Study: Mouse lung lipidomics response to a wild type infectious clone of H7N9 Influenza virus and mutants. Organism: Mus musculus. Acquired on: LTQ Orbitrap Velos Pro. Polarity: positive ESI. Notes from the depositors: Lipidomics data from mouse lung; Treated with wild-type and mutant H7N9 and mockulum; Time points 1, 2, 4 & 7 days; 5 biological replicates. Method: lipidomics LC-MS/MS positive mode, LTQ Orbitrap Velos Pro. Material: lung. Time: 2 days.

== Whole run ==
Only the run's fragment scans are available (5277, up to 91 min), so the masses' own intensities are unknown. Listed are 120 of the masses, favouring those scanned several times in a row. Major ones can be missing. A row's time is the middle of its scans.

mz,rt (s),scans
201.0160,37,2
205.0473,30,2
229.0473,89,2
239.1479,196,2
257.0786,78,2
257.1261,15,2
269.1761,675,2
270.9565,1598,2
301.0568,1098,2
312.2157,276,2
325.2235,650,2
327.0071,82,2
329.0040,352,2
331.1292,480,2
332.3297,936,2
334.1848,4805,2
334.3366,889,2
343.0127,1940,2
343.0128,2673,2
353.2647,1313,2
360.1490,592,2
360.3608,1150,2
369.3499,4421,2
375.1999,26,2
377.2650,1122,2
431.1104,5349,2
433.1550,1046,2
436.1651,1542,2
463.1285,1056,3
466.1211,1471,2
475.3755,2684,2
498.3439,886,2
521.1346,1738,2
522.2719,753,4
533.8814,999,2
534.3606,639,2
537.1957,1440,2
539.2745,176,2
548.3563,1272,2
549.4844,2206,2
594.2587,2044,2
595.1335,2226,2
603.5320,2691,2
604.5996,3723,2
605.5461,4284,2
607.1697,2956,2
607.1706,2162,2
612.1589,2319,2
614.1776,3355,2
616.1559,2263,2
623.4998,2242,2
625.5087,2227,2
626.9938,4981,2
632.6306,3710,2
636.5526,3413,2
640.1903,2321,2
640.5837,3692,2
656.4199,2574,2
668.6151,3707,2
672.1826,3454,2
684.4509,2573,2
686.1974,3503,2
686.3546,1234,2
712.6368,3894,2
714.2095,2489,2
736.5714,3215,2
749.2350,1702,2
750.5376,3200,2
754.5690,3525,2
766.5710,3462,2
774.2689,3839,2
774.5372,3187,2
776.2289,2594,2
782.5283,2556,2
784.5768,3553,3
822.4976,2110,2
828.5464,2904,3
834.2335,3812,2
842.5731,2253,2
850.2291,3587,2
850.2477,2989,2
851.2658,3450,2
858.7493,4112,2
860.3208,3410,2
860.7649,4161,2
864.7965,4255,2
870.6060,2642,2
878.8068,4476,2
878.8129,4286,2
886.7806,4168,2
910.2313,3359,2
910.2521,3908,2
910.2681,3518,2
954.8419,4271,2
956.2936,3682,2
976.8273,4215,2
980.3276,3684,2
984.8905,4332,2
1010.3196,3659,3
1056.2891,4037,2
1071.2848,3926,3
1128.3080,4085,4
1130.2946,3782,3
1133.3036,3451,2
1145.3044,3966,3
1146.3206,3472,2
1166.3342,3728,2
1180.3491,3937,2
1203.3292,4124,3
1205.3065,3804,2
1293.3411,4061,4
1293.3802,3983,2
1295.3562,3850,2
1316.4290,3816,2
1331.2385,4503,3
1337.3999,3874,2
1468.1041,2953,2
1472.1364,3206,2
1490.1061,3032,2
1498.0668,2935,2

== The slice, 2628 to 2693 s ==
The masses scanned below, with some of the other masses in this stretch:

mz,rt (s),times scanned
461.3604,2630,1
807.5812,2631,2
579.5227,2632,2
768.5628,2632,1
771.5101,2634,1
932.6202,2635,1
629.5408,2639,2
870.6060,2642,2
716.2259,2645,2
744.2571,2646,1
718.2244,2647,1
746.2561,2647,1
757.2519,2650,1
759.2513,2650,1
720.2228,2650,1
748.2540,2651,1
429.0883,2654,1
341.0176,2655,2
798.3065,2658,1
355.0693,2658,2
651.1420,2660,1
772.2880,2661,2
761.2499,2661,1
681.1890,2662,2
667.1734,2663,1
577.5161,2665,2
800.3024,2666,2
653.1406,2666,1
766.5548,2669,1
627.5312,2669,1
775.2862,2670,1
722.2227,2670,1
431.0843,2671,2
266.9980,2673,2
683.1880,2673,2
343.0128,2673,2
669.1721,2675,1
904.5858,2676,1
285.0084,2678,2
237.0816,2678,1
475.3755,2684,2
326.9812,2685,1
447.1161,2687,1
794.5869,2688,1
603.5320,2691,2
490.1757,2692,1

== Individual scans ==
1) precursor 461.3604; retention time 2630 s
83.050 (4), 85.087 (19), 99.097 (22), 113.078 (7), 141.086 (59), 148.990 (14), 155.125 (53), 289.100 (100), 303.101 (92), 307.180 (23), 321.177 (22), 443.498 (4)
Tentative composition C29H49O4+. This scan alone may not settle the call. Much of the strong signal is not assigned to this ion.

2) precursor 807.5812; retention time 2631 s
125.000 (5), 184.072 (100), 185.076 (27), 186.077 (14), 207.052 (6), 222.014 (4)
Probably PC 34:2;O2, C42H80NO10P, as [M+NH4]+. (p = 0.78).
Peak assignments: 125.000: C2H6O4P+; 184.072: C5H15NO4P+; 207.052: C6H12N2O4P+

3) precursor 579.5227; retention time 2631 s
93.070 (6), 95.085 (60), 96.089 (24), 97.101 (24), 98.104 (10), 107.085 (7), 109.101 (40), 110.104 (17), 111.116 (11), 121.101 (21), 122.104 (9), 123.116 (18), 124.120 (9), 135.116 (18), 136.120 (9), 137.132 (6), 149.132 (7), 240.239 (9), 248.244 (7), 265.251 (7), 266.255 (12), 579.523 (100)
By mass alone: 149.132 C11H17+, 137.132 C10H17+, 135.116 C10H15+, 123.116 C9H15+, 121.101 C9H13+, 111.116 C8H15+, 109.101 C8H13+, 107.085 C8H11+, 97.101 C7H13+, 95.085 C7H11+, 93.070 C7H9+. No formula scored well. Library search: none.

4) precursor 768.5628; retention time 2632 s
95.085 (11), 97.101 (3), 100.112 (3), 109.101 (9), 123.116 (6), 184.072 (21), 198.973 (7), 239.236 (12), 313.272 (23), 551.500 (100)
By mass alone: 123.116 C9H15+, 109.101 C8H13+, 95.085 C7H11+. No formula scored well. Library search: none.

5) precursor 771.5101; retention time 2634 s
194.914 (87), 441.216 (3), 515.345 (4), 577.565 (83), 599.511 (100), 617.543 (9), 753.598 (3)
Tentative composition C42H76O10P+.

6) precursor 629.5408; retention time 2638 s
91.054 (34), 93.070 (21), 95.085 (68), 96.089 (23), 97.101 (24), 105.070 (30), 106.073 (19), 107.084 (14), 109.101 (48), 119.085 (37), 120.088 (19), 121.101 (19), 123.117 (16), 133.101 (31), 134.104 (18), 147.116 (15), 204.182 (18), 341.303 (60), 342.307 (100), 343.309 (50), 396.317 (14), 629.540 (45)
By mass alone: 147.116 C11H15+, 133.101 C10H13+, 123.117 C9H15+, 121.101 C9H13+, 119.085 C9H11+, 109.101 C8H13+, 107.084 C8H11+, 105.070 C8H9+, 97.101 C7H13+, 95.085 C7H11+, 93.070 C7H9+, 91.054 C7H7+. Commonly read as 91.054 (benzyl or tropylium), though other structures fit. No formula scored well. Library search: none.

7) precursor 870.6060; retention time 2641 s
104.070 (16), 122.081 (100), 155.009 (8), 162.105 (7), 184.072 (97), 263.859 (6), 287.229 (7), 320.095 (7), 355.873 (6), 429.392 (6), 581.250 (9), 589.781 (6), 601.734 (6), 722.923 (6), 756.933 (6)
By mass alone: 122.081 C4H12NO3+, 104.070 C4H10NO2+. No formula scored well. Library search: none.

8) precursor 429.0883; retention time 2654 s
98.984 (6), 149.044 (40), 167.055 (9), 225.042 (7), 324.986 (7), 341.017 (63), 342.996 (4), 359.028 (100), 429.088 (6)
Likely siloxane background ion. (p = 0.95)

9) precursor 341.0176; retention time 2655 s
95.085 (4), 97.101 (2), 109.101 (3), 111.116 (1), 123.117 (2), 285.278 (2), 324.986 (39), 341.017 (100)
By mass alone: 109.101 C8H13+, 97.101 C7H13+, 95.085 C7H11+. Candidate ion formulas, none certain: C10H15O9P2+ 0.23. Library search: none.

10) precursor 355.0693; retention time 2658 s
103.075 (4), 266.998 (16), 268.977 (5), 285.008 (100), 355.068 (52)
Likely siloxane background ion. (p = 0.95)

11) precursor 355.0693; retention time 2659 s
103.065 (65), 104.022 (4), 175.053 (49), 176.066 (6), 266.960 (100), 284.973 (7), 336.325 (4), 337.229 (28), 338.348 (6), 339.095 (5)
Likely siloxane background ion. This scan alone may not settle the call. (p = 0.93)

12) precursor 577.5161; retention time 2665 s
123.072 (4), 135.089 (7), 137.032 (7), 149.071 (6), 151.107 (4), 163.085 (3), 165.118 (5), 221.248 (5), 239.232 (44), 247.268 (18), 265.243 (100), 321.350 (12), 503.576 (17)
Ion formula C37H69O4+; adduct and structure open. This scan alone may not settle the call. Much of the strong signal is not assigned to this ion.

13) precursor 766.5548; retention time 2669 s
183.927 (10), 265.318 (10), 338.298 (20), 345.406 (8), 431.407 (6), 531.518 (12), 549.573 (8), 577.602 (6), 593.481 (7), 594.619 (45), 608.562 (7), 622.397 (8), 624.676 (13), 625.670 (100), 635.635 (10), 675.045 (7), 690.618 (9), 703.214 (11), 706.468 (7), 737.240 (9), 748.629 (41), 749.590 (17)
Tentative composition C40H81NO10P+. Much of the strong signal is not assigned to this ion.

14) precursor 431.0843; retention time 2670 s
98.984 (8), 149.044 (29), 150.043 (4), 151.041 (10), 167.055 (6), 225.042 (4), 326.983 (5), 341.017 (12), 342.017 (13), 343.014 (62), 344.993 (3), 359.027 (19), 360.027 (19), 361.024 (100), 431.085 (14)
Likely metal adduct ion. (p = 0.54)

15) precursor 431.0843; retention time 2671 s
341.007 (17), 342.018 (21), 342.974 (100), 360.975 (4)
Candidate ion formulas, none certain: C15H19N4O9S+ 0.42. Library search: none.

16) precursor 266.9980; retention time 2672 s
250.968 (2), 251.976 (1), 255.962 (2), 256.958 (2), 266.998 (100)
Likely inorganic or metal-containing ion. (p = 0.80)

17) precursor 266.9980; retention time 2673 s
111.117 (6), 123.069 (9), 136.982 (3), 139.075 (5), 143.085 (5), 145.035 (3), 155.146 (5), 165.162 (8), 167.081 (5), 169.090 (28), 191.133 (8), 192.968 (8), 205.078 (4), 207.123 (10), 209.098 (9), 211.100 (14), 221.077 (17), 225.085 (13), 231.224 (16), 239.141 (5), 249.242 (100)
Likely inorganic or metal-containing ion. This scan alone may not settle the call. (p = 0.78)

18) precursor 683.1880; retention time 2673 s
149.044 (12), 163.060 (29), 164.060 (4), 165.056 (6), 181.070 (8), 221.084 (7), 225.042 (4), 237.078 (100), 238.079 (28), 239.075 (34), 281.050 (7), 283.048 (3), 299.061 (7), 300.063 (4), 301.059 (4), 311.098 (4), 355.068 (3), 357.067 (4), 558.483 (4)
Candidate ion formulas, none certain: C29H35N2O17+ 0.23. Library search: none.

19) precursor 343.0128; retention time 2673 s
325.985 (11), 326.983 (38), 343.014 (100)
Candidate ion formulas, none certain: C9H12N4NaO5S2+ 0.09. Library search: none.

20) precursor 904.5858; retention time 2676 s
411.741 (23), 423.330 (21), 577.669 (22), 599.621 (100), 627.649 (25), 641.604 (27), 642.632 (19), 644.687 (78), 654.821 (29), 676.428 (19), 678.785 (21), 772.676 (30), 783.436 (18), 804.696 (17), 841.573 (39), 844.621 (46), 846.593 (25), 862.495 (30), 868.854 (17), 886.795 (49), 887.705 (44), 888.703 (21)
Tentative composition C47H87NO13P+. Much of the strong signal is not assigned to this ion.

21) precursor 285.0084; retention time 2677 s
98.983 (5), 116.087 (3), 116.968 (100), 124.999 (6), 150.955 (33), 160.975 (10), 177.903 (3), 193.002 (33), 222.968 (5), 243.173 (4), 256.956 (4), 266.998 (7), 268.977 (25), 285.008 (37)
Likely inorganic or metal-containing ion. (p = 0.80)

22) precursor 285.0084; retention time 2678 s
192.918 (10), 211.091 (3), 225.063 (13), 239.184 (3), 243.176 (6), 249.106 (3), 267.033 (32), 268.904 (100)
Likely inorganic or metal-containing ion. This scan alone may not settle the call. (p = 0.78)

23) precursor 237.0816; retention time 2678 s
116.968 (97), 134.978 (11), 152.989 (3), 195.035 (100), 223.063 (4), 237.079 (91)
Likely inorganic or metal-containing ion. (p = 0.93)

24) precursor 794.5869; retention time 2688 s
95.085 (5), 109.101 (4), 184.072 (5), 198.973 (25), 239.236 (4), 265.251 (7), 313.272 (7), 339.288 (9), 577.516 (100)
Tentative composition C42H85NO10P+.
Peak assignments: 95.085: C7H11+; 184.072: C5H15NO4P+; 239.236: C16H31O+; 265.251: C18H33O+; 313.272: C19H37O3+; 339.288: C21H39O3+; 577.516: C37H69O4+

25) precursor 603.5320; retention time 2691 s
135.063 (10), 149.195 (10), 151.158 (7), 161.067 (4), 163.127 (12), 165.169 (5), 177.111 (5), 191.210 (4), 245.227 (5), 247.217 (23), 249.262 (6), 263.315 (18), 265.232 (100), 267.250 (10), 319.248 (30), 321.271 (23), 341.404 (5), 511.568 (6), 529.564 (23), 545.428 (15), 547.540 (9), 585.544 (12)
Tentative composition C39H71O4+. This scan alone may not settle the call. Much of the strong signal is not assigned to this ion.

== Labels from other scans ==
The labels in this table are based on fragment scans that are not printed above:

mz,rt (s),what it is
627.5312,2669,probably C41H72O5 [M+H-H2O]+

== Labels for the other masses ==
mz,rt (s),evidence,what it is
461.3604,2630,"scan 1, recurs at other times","tentatively C29H49O4+ (the spectrum may be mixed) (perhaps background, or a peak's tail)"
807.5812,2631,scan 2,"likely PC 34:2;O2, C42H80NO10P [M+NH4]+"
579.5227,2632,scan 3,not assigned
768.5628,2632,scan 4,not assigned
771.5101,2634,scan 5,tentatively C42H76O10P+
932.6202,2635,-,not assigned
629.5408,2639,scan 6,not assigned
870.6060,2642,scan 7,not assigned
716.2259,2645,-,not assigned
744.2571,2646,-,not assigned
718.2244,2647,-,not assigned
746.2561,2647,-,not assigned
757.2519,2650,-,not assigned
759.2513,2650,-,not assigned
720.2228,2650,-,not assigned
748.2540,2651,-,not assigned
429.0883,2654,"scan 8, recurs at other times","probably a siloxane background ion (perhaps background, or a peak's tail)"
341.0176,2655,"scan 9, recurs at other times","not assigned (perhaps background, or a peak's tail)"
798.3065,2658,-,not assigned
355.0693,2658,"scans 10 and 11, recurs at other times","probably a siloxane background ion (perhaps background, or a peak's tail)"
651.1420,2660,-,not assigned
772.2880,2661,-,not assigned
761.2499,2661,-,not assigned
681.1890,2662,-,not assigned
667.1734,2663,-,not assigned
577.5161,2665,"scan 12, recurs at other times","probably C37H69O4+ (the spectrum may be mixed) (perhaps background, or a peak's tail)"
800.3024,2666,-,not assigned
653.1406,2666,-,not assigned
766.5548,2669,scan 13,tentatively C40H81NO10P+ (the spectrum may be mixed)
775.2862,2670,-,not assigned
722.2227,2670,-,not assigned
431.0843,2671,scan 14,probably a metal adduct ion
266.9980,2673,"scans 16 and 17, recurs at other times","probably an inorganic or metal-containing ion (perhaps background, or a peak's tail)"
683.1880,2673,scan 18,not assigned
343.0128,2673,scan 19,not assigned
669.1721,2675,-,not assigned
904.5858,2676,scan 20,tentatively C47H87NO13P+ (the spectrum may be mixed)
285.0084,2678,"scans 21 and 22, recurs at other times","probably an inorganic or metal-containing ion (perhaps background, or a peak's tail)"
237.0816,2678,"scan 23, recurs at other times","probably an inorganic or metal-containing ion (perhaps background, or a peak's tail)"
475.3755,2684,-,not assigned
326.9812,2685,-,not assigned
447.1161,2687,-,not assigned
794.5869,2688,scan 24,tentatively C42H85NO10P+
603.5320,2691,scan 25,tentatively C39H71O4+ (the spectrum may be mixed)
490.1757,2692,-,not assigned